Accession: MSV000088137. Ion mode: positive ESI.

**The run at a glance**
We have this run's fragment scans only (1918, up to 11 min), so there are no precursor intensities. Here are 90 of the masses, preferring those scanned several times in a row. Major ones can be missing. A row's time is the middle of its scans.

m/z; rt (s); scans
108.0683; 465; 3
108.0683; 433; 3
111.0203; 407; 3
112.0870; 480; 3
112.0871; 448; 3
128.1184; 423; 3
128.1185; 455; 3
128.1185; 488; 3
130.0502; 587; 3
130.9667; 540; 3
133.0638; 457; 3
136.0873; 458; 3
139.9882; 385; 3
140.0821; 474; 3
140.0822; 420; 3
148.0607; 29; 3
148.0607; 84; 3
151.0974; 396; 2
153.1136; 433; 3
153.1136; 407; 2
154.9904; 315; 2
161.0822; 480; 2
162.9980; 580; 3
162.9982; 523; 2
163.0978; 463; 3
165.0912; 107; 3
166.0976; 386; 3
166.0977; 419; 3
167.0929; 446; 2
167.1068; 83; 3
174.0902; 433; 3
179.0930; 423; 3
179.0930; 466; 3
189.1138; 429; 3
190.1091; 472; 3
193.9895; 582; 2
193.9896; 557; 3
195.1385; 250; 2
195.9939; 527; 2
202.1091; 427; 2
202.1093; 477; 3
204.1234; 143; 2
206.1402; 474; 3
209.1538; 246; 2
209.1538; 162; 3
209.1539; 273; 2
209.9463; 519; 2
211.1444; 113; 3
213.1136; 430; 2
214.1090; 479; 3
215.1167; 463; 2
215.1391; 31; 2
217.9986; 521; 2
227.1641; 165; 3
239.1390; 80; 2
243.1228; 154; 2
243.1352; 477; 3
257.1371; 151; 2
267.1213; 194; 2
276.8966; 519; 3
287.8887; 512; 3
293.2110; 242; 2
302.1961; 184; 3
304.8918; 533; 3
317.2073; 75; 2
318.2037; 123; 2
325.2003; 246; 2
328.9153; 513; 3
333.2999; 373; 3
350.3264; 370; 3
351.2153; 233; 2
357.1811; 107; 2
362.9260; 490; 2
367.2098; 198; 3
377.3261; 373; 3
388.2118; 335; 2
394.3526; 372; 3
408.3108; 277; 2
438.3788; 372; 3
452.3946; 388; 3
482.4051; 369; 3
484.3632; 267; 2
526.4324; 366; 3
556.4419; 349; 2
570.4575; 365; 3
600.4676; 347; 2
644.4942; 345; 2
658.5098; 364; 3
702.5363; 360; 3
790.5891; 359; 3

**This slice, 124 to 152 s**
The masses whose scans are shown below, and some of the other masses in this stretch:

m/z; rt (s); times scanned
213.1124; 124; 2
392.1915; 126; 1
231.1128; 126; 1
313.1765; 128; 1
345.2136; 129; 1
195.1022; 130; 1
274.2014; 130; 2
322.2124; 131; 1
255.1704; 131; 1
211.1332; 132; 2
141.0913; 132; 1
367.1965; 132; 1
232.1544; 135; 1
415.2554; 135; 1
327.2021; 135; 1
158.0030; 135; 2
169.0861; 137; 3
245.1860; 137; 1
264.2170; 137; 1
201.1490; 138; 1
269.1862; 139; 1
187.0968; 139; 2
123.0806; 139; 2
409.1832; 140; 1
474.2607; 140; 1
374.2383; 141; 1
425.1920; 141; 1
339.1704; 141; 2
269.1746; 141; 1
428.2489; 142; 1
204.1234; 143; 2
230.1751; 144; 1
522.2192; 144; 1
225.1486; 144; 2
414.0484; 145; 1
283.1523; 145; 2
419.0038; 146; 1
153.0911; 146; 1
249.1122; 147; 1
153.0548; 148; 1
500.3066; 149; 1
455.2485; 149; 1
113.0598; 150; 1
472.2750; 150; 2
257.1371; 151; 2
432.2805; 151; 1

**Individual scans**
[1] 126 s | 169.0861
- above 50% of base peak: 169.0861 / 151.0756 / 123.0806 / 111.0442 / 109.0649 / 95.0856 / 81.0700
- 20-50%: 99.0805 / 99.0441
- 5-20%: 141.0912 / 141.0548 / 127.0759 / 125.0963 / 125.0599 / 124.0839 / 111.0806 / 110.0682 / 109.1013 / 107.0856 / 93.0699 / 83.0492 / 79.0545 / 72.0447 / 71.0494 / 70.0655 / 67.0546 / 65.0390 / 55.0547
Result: Composition C9H13O3+; not identified further.
Peaks: m/z 55.0547 C4H7+ (loss of C5H6O3); m/z 65.0390 C5H5+ (loss of C4H8O3); m/z 67.0546 C5H7+ (loss of C4H6O3); m/z 71.0494 C4H7O+ (loss of C5H6O2); m/z 79.0545 C6H7+ (loss of C3H6O3); m/z 81.0700 C6H9+ (loss of C3H4O3); m/z 83.0492 C5H7O+ (loss of C4H6O2); m/z 93.0699 C7H9+ (loss of C2H4O3); m/z 95.0856 C7H11+ (loss of C2H2O3); m/z 99.0441 C5H7O2+ (loss of C4H6O); m/z 99.0805 C6H11O+ (loss of C3H2O2); m/z 107.0856 C8H11+ (loss of CH2O3); m/z 109.0649 C7H9O+ (loss of C2H4O2); m/z 111.0442 C6H7O2+ (loss of C3H6O); m/z 111.0806 C7H11O+ (loss of C2H2O2); m/z 123.0806 C8H11O+ (loss of CH2O2); m/z 125.0599 C7H9O2+ (loss of C2H4O); m/z 125.0963 C8H13O+ (loss of CO2); m/z 127.0759 C7H11O2+ (loss of C2H2O); m/z 141.0548 C7H9O3+ (loss of C2H4); m/z 141.0912 C8H13O2+ (loss of CO); m/z 151.0756 C9H11O2+ (loss of H2O); m/z 169.0861 precursor
Candidates for C9H12O3 [M+H]+, with the chance of each: 3-methyl-2-(3-oxobutyl)-2H-furan-5-one, CC(=O)CCC1OC(=O)C=C1C (0.16); Epoxyoxophorone, CC1(C)CC(=O)C2OC2(C)C1=O (0.04); 2-(3-oxobutyl)cyclopentane-1,3-dione, CC(=O)CCC1C(=O)CCC1=O (0.03); CC(=O)CCC1=C(C)COC1=O (in silico) (0.03); none of these (0.74)

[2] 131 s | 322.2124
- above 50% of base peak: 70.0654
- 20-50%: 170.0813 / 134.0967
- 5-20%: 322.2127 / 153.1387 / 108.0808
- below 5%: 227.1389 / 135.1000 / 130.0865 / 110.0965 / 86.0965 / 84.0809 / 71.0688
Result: Ion formula probably C17H28N3O3+.
Peaks: m/z 70.0654 C4H8N+; m/z 108.0808 C7H10N+; m/z 134.0967 C9H12N+ (loss of C8H16N2O3); m/z 153.1387 C9H17N2+ (loss of C8H11NO3); m/z 170.0813 C8H12NO3+ (loss of C9H16N2); m/z 227.1389 C11H19N2O3+ (loss of C6H9N); m/z 322.2127 precursor

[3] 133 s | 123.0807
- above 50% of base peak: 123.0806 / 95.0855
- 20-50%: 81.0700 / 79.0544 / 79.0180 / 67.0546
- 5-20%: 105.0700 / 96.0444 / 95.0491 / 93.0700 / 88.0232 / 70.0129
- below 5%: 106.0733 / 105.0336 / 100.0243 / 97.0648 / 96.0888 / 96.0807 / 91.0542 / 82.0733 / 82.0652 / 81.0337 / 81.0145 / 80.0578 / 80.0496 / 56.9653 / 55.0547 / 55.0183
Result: Composition C8H11O+; not identified further.
Peaks: m/z 55.0183 C3H3O+ (loss of C5H8); m/z 55.0547 C4H7+ (loss of C4H4O); m/z 67.0546 C5H7+ (loss of C3H4O); m/z 79.0180 C5H3O+ (loss of C3H8); m/z 79.0544 C6H7+ (loss of C2H4O); m/z 81.0337 C5H5O+ (loss of C3H6); m/z 81.0700 C6H9+ (loss of C2H2O); m/z 93.0700 C7H9+ (loss of CH2O); m/z 95.0491 C6H7O+ (loss of C2H4); m/z 95.0855 C7H11+ (loss of CO); m/z 105.0700 C8H9+ (loss of H2O); m/z 123.0806 precursor

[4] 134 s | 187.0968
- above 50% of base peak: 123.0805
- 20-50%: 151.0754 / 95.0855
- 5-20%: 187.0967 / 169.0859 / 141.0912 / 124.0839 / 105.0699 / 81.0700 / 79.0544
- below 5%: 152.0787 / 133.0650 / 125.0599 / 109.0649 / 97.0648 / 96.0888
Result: Composition C9H15O4+; not identified further.
Peaks: m/z 79.0544 C6H7+ (loss of C3H8O4); m/z 81.0700 C6H9+ (loss of C3H6O4); m/z 95.0855 C7H11+ (loss of C2H4O4); m/z 105.0699 C8H9+; m/z 123.0805 C8H11O+ (loss of CH2O2 + H2O); m/z 141.0912 C8H13O2+ (loss of CH2O2); m/z 151.0754 C9H11O2+ (loss of 2 H2O); m/z 169.0859 C9H13O3+ (loss of H2O); m/z 187.0967 precursor

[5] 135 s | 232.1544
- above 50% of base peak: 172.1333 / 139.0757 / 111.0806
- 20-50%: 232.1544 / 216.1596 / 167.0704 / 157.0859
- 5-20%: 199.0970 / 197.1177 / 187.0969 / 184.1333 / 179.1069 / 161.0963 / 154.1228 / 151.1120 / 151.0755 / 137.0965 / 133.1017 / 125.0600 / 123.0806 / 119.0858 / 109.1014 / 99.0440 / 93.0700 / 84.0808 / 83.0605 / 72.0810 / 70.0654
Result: Composition C11H22NO4+; not identified further.
Peaks: m/z 93.0700 C7H9+; m/z 99.0440 C5H7O2+ (loss of C6H15NO2); m/z 109.1014 C8H13+ (loss of C3H9NO4); m/z 111.0806 C7H11O+ (loss of C4H11NO3); m/z 119.0858 C9H11+; m/z 123.0806 C8H11O+; m/z 125.0600 C7H9O2+; m/z 133.1017 C10H13+; m/z 137.0965 C9H13O+; m/z 139.0757 C8H11O2+; m/z 151.0755 C9H11O2+; m/z 151.1120 C10H15O+; m/z 154.1228 C9H16NO+ (loss of C2H6O3); m/z 157.0859 C8H13O3+ (loss of C3H9NO); m/z 161.0963 C11H13O+; m/z 172.1333 C9H18NO2+ (loss of C2H4O2); m/z 179.1069 C11H15O2+ (loss of 2 H2O + NH3); m/z 184.1333 C10H18NO2+ (loss of CH4O2); m/z 187.0969 C9H15O4+ (loss of C2H7N); m/z 197.1177 C11H17O3+ (loss of H2O + NH3); m/z 232.1544 precursor

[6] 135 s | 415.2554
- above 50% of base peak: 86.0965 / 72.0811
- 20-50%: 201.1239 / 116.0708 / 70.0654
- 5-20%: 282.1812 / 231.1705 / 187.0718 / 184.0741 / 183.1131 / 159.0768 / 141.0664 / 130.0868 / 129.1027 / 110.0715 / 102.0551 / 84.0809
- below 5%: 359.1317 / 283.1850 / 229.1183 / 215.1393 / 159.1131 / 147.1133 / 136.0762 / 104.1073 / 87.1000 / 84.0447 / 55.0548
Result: C19H35N4O6+; most likely C19H34N4O6 as [M+H]+. No structure assigned. Likely class: Polypeptides.
Peaks: m/z 70.0654 C4H8N+; m/z 72.0811 C4H10N+; m/z 84.0447 C4H6NO+; m/z 84.0809 C5H10N+; m/z 86.0965 C5H12N+; m/z 102.0551 C4H8NO2+; m/z 104.1073 C5H14NO+; m/z 110.0715 C5H8N3+; m/z 116.0708 C5H10NO2+; m/z 129.1027 C6H13N2O+; m/z 130.0868 C6H12NO2+; m/z 136.0762 C8H10NO+; m/z 141.0664 C6H9N2O2+; m/z 147.1133 C6H15N2O2+; m/z 159.0768 C6H11N2O3+; m/z 183.1131 C9H15N2O2+; m/z 187.0718 C7H11N2O4+; m/z 201.1239 C9H17N2O3+; m/z 231.1705 C11H23N2O3+ (loss of C8H12N2O3); m/z 282.1812 C14H24N3O3+ (loss of C5H11NO3)
Candidates for C19H34N4O6 [M+H]+, with the chance of each: CCC(C)C(N)C(=O)NC(CO)C(=O)NC(C(=O)N1CCCC1C(=O)O)C(C)C (in silico) (0.16); none of these (0.84)

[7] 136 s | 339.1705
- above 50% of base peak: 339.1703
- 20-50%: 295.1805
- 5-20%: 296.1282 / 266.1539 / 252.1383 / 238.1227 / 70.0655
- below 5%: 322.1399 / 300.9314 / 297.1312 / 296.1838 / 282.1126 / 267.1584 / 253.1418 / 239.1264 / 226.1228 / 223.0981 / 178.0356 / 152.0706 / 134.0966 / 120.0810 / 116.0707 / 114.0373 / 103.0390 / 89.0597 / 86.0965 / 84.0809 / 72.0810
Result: C20H23N2O3+; most likely C20H22N2O3 as [M+H]+. No structure assigned.
Peaks: m/z 70.0655 C4H8N+; m/z 72.0810 C4H10N+; m/z 84.0809 C5H10N+; m/z 86.0965 C5H12N+; m/z 103.0390 C4H7O3+; m/z 116.0707 C5H10NO2+; m/z 120.0810 C8H10N+; m/z 134.0966 C9H12N+; m/z 152.0706 C8H10NO2+ (loss of C12H13NO); m/z 226.1228 C15H16NO+ (loss of C5H7NO2); m/z 238.1227 C16H16NO+ (loss of C4H7NO2); m/z 252.1383 C17H18NO+ (loss of C3H5NO2); m/z 266.1539 C18H20NO+ (loss of C2H3NO2); m/z 282.1126 C17H16NO3+ (loss of C3H7N); m/z 295.1805 C19H23N2O+ (loss of CO2); m/z 296.1282 C18H18NO3+ (loss of C2H5N); m/z 339.1703 precursor
Candidates for C20H22N2O3 [M+H]+, with the chance of each: CCC12C=C(C(=O)O)n3c4c(c5cc(O)ccc53)CCN(CCC1)C42 (in silico) (0.08); CCC12C=C(C(=O)O)n3c4c(c5ccc(O)cc53)CCN(CCC1)C42 (in silico) (0.04); none of these (0.88)

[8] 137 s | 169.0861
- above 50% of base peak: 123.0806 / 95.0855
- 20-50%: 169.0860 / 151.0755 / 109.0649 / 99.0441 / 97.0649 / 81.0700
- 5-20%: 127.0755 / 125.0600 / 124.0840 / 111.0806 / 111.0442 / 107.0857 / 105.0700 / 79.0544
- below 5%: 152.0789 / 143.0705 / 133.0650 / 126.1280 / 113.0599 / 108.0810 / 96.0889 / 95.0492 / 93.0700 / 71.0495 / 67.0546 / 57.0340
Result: Composition C9H13O3+; not identified further.
Peaks: m/z 67.0546 C5H7+ (loss of C4H6O3); m/z 71.0495 C4H7O+ (loss of C5H6O2); m/z 79.0544 C6H7+ (loss of C3H6O3); m/z 81.0700 C6H9+ (loss of C3H4O3); m/z 93.0700 C7H9+ (loss of C2H4O3); m/z 95.0492 C6H7O+ (loss of C3H6O2); m/z 95.0855 C7H11+ (loss of C2H2O3); m/z 97.0649 C6H9O+ (loss of C3H4O2); m/z 99.0441 C5H7O2+ (loss of C4H6O); m/z 105.0700 C8H9+ (loss of CH2O2 + H2O); m/z 107.0857 C8H11+ (loss of CH2O3); m/z 109.0649 C7H9O+ (loss of C2H4O2); m/z 111.0442 C6H7O2+ (loss of C3H6O); m/z 111.0806 C7H11O+ (loss of C2H2O2); m/z 113.0599 C6H9O2+ (loss of C3H4O); m/z 123.0806 C8H11O+ (loss of CH2O2); m/z 125.0600 C7H9O2+ (loss of C2H4O); m/z 127.0755 C7H11O2+ (loss of C2H2O); m/z 151.0755 C9H11O2+ (loss of H2O); m/z 169.0860 precursor

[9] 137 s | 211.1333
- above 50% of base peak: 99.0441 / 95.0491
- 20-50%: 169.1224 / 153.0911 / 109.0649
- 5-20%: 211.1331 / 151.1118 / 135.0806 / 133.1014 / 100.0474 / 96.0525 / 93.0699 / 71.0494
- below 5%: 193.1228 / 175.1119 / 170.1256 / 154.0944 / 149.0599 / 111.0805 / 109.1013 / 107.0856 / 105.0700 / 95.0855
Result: Composition C12H19O3+; not identified further.
Peaks: m/z 71.0494 C4H7O+ (loss of C8H12O2); m/z 93.0699 C7H9+ (loss of C5H10O3); m/z 95.0491 C6H7O+ (loss of C6H12O2); m/z 99.0441 C5H7O2+ (loss of C7H12O); m/z 109.0649 C7H9O+ (loss of C5H10O2); m/z 133.1014 C10H13+ (loss of C2H6O3); m/z 135.0806 C9H11O+ (loss of C3H8O2); m/z 151.1118 C10H15O+ (loss of C2H4O2); m/z 153.0911 C9H13O2+ (loss of C3H6O); m/z 169.1224 C10H17O2+ (loss of C2H2O); m/z 211.1331 precursor

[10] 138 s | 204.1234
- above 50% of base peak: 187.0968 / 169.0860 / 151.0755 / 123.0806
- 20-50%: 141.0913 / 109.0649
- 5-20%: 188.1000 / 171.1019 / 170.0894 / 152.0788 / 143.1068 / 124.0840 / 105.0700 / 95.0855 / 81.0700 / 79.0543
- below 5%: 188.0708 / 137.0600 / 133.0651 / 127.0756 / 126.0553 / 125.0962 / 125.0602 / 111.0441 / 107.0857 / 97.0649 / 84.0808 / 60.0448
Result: Composition C9H18NO4+; not identified further.
Peaks: m/z 79.0543 C6H7+; m/z 81.0700 C6H9+ (loss of C3H9NO4); m/z 95.0855 C7H11+ (loss of C2H7NO4); m/z 105.0700 C8H9+; m/z 109.0649 C7H9O+; m/z 123.0806 C8H11O+; m/z 141.0913 C8H13O2+ (loss of CH5NO2); m/z 143.1068 C8H15O2+ (loss of CH3NO2); m/z 151.0755 C9H11O2+ (loss of 2 H2O + NH3); m/z 169.0860 C9H13O3+ (loss of H2O + NH3); m/z 187.0968 C9H15O4+ (loss of NH3)

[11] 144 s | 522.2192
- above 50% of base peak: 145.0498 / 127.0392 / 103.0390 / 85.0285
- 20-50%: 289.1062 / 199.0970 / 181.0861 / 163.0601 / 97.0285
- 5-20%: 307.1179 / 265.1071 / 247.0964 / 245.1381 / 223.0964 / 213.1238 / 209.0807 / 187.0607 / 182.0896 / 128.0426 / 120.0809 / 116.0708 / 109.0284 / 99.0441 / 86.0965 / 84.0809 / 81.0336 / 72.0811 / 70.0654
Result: C22H36NO13+; most likely C22H32O13 as [M+NH4]+. No structure assigned.
Peaks: m/z 81.0336 C5H5O+; m/z 85.0285 C4H5O2+; m/z 97.0285 C5H5O2+; m/z 99.0441 C5H7O2+; m/z 103.0390 C4H7O3+; m/z 109.0284 C6H5O2+; m/z 127.0392 C6H7O3+; m/z 145.0498 C6H9O4+; m/z 163.0601 C6H11O5+; m/z 181.0861 C10H13O3+; m/z 187.0607 C8H11O5+; m/z 199.0970 C10H15O4+; m/z 209.0807 C11H13O4+; m/z 223.0964 C12H15O4+; m/z 245.1381 C12H21O5+; m/z 247.0964 C14H15O4+; m/z 265.1071 C14H17O5+

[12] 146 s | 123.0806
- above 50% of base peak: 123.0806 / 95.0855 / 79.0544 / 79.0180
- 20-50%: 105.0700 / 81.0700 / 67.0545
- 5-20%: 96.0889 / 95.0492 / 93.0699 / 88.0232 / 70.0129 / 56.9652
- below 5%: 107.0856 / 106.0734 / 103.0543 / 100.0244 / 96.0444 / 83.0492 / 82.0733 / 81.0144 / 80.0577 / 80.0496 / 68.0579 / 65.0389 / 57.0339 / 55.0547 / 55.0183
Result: Composition C8H11O+; not identified further.
Peaks: m/z 55.0547 C4H7+ (loss of C4H4O); m/z 67.0545 C5H7+ (loss of C3H4O); m/z 79.0180 C5H3O+ (loss of C3H8); m/z 79.0544 C6H7+ (loss of C2H4O); m/z 81.0700 C6H9+ (loss of C2H2O); m/z 93.0699 C7H9+ (loss of CH2O); m/z 95.0492 C6H7O+ (loss of C2H4); m/z 95.0855 C7H11+ (loss of CO); m/z 105.0700 C8H9+ (loss of H2O); m/z 123.0806 precursor

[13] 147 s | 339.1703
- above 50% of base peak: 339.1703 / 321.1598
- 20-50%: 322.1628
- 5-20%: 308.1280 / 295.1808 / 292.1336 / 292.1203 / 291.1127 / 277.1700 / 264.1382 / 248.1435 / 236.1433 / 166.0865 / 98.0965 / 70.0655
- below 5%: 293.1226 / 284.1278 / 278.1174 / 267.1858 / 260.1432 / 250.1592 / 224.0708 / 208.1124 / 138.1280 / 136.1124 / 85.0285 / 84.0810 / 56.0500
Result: C20H23N2O3+; most likely C20H22N2O3 as [M+H]+. No structure assigned.
Peaks: m/z 70.0655 C4H8N+; m/z 85.0285 C4H5O2+; m/z 98.0965 C6H12N+; m/z 136.1124 C9H14N+; m/z 166.0865 C9H12NO2+ (loss of C11H11NO); m/z 224.0708 C14H10NO2+ (loss of C6H13NO); m/z 236.1433 C17H18N+ (loss of C3H5NO3); m/z 248.1435 C18H18N+ (loss of C2H5NO3); m/z 264.1382 C18H18NO+ (loss of C2H5NO2); m/z 277.1700 C19H21N2+ (loss of CH2O3); m/z 284.1278 C17H18NO3+ (loss of C3H5N); m/z 291.1127 C18H15N2O2+; m/z 292.1203 C18H16N2O2+•; m/z 292.1336 C19H18NO2+ (loss of CH5NO); m/z 295.1808 C19H23N2O+ (loss of CO2); m/z 308.1280 C19H18NO3+ (loss of CH5N); m/z 321.1598 C20H21N2O2+ (loss of H2O); m/z 339.1703 precursor

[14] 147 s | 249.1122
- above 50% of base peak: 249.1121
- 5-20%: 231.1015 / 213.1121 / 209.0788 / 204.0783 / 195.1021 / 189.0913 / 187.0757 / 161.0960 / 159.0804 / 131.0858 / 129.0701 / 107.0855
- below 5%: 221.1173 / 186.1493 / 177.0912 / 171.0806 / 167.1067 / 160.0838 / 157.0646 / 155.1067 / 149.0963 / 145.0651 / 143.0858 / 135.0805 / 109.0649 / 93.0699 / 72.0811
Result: Composition C14H17O4+; not identified further.
Peaks: m/z 93.0699 C7H9+ (loss of C7H8O4); m/z 107.0855 C8H11+ (loss of C6H6O4); m/z 109.0649 C7H9O+ (loss of C7H8O3); m/z 129.0701 C10H9+ (loss of C4H8O4); m/z 131.0858 C10H11+ (loss of C4H6O4); m/z 135.0805 C9H11O+ (loss of C5H6O3); m/z 143.0858 C11H11+ (loss of C3H6O4); m/z 145.0651 C10H9O+ (loss of C4H8O3); m/z 149.0963 C10H13O+ (loss of C4H4O3); m/z 157.0646 C11H9O+ (loss of C3H8O3); m/z 159.0804 C11H11O+ (loss of C3H6O3); m/z 161.0960 C11H13O+ (loss of C3H4O3); m/z 167.1067 C10H15O2+ (loss of C4H2O2); m/z 171.0806 C12H11O+ (loss of C2H6O3); m/z 177.0912 C11H13O2+ (loss of C3H4O2); m/z 187.0757 C12H11O2+ (loss of C2H6O2); m/z 189.0913 C12H13O2+ (loss of C2H4O2); m/z 195.1021 C11H15O3+ (loss of C3H2O); m/z 204.0783 C12H12O3+•; m/z 221.1173 C13H17O3+ (loss of CO); m/z 231.1015 C14H15O3+ (loss of H2O); m/z 249.1121 precursor

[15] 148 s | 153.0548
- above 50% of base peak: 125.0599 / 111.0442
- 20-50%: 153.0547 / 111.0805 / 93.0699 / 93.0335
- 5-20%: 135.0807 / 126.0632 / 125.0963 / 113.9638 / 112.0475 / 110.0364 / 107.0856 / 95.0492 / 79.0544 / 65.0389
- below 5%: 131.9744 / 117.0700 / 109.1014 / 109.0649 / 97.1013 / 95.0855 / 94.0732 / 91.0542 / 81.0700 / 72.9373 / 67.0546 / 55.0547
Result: Composition C8H9O3+; not identified further.
Peaks: m/z 65.0389 C5H5+ (loss of C3H4O3); m/z 79.0544 C6H7+ (loss of C2H2O3); m/z 81.0700 C6H9+ (loss of C2O3); m/z 91.0542 C7H7+ (loss of CH2O3); m/z 93.0335 C6H5O+ (loss of C2H4O2); m/z 95.0492 C6H7O+ (loss of C2H2O2); m/z 111.0442 C6H7O2+ (loss of C2H2O); m/z 125.0599 C7H9O2+ (loss of CO); m/z 153.0547 precursor

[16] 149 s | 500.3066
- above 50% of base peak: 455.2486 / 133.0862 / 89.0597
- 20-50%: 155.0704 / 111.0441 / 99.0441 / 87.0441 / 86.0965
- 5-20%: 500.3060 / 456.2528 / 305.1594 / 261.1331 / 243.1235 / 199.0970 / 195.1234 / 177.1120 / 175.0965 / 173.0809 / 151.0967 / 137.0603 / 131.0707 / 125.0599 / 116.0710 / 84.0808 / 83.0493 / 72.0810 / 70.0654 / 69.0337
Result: Mass differences fit C2H7N to 455.2486. Candidate ion formulas, none certain: C22H46NO11+, score 0.84. If C22H46NO11+: peaks explained: 455.2486 C20H39O11+, 261.1331 C12H21O6+, 243.1235 C12H19O5+, 199.0970 C10H15O4+, 195.1234 C8H19O5+, 177.1120 C8H17O4+, 175.0965 C8H15O4+, 173.0809 C8H13O4+, 155.0704 C8H11O3+, 151.0967 C6H15O4+, 137.0603 C8H9O2+, 133.0862 C6H13O3+, 131.0707 C6H11O3+, 125.0599 C7H9O2+, 111.0441 C6H7O2+, 99.0441 C5H7O2+, 89.0597 C4H9O2+, 87.0441 C4H7O2+, 83.0493 C5H7O+, 69.0337 C4H5O+. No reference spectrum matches.

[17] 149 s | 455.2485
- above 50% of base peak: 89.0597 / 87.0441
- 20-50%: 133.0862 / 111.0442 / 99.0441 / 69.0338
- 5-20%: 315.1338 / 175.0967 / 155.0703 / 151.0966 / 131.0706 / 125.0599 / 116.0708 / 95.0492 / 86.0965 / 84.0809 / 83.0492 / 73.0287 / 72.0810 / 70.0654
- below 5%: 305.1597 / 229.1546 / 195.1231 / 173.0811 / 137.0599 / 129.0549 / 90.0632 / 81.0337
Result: Composition C20H39O11+; not identified further.
Peaks: m/z 69.0338 C4H5O+; m/z 73.0287 C3H5O2+; m/z 81.0337 C5H5O+; m/z 83.0492 C5H7O+; m/z 87.0441 C4H7O2+; m/z 89.0597 C4H9O2+; m/z 95.0492 C6H7O+; m/z 99.0441 C5H7O2+; m/z 111.0442 C6H7O2+; m/z 125.0599 C7H9O2+; m/z 129.0549 C6H9O3+; m/z 131.0706 C6H11O3+; m/z 133.0862 C6H13O3+; m/z 137.0599 C8H9O2+; m/z 151.0966 C6H15O4+; m/z 155.0703 C8H11O3+; m/z 173.0811 C8H13O4+; m/z 175.0967 C8H15O4+; m/z 195.1231 C8H19O5+; m/z 305.1597 C14H25O7+ (loss of C6H14O4)

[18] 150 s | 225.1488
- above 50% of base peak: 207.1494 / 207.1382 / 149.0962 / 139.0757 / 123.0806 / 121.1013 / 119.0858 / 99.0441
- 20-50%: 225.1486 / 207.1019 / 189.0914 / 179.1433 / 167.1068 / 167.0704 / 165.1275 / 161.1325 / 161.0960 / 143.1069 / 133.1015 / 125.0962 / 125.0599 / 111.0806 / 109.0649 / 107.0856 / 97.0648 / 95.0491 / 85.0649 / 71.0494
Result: Composition C13H21O3+; not identified further.
Peaks: m/z 71.0494 C4H7O+ (loss of C9H14O2); m/z 85.0649 C5H9O+ (loss of C8H12O2); m/z 95.0491 C6H7O+ (loss of C7H14O2); m/z 97.0648 C6H9O+ (loss of C7H12O2); m/z 99.0441 C5H7O2+ (loss of C8H14O); m/z 107.0856 C8H11+ (loss of C5H10O3); m/z 109.0649 C7H9O+ (loss of C6H12O2); m/z 111.0806 C7H11O+ (loss of C6H10O2); m/z 119.0858 C9H11+ (loss of C4H10O3); m/z 121.1013 C9H13+ (loss of C4H8O3); m/z 123.0806 C8H11O+ (loss of C5H10O2); m/z 125.0599 C7H9O2+ (loss of C6H12O); m/z 125.0962 C8H13O+ (loss of C5H8O2); m/z 133.1015 C10H13+ (loss of C3H8O3); m/z 139.0757 C8H11O2+ (loss of C5H10O); m/z 143.1069 C8H15O2+ (loss of C5H6O); m/z 149.0962 C10H13O+ (loss of C3H8O2); m/z 161.0960 C11H13O+; m/z 161.1325 C12H17+ (loss of CH2O2 + H2O); m/z 165.1275 C11H17O+ (loss of C2H4O2); m/z 167.0704 C9H11O3+ (loss of C4H10); m/z 167.1068 C10H15O2+ (loss of C3H6O); m/z 179.1433 C12H19O+ (loss of CH2O2); m/z 207.1382 C13H19O2+ (loss of H2O); m/z 225.1486 precursor

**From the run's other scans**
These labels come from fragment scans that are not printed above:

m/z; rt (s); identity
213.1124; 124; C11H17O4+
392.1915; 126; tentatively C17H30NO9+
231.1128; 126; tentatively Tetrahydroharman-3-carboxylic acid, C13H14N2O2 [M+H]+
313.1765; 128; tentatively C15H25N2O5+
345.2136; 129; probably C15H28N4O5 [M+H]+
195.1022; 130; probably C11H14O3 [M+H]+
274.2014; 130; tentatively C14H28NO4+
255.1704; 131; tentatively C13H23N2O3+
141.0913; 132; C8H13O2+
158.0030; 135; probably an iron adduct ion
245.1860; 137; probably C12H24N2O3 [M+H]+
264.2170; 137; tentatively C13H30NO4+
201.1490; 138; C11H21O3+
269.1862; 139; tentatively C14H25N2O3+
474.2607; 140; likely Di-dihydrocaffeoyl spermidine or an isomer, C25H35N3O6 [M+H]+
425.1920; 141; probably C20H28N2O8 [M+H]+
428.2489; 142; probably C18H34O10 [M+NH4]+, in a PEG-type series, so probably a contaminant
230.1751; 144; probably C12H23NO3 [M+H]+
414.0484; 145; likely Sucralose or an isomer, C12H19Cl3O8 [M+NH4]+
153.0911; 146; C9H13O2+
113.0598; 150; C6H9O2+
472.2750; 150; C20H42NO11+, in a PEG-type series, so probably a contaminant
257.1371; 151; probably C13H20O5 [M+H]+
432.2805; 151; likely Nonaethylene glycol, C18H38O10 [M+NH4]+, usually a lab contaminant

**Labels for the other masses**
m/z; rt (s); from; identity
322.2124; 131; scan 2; tentatively C17H28N3O3+
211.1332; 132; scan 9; C12H19O3+
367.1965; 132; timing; probably [M+Na]+ of the molecule that gives 345.2136 (C15H28N4O5)
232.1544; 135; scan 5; C11H22NO4+
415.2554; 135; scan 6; probably C19H34N4O6 [M+H]+
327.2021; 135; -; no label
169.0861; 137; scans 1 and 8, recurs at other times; C9H13O3+ (perhaps background, or a peak's tail)
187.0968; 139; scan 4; C9H15O4+
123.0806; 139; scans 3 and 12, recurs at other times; C8H11O+ (perhaps background, or a peak's tail)
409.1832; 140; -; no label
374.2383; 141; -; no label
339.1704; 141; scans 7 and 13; probably C20H22N2O3 [M+H]+
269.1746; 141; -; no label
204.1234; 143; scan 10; C9H18NO4+
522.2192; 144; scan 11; probably C22H32O13 [M+NH4]+
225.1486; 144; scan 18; C13H21O3+
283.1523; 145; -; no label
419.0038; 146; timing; probably [M+Na]+ of the molecule that gives 414.0484 (likely Sucralose or an isomer)
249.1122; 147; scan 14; C14H17O4+
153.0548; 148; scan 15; C8H9O3+
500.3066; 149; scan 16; no label
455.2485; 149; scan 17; C20H39O11+

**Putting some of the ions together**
- At 129 s, 2 masses probably come from one molecule, C15H28N4O5: 345.2136 [M+H]+ and 367.1965 [M+Na]+.
- At 145 s, 2 masses probably come from one molecule, likely Sucralose or an isomer (C12H19Cl3O8): 414.0484 [M+NH4]+ and 419.0038 [M+Na]+.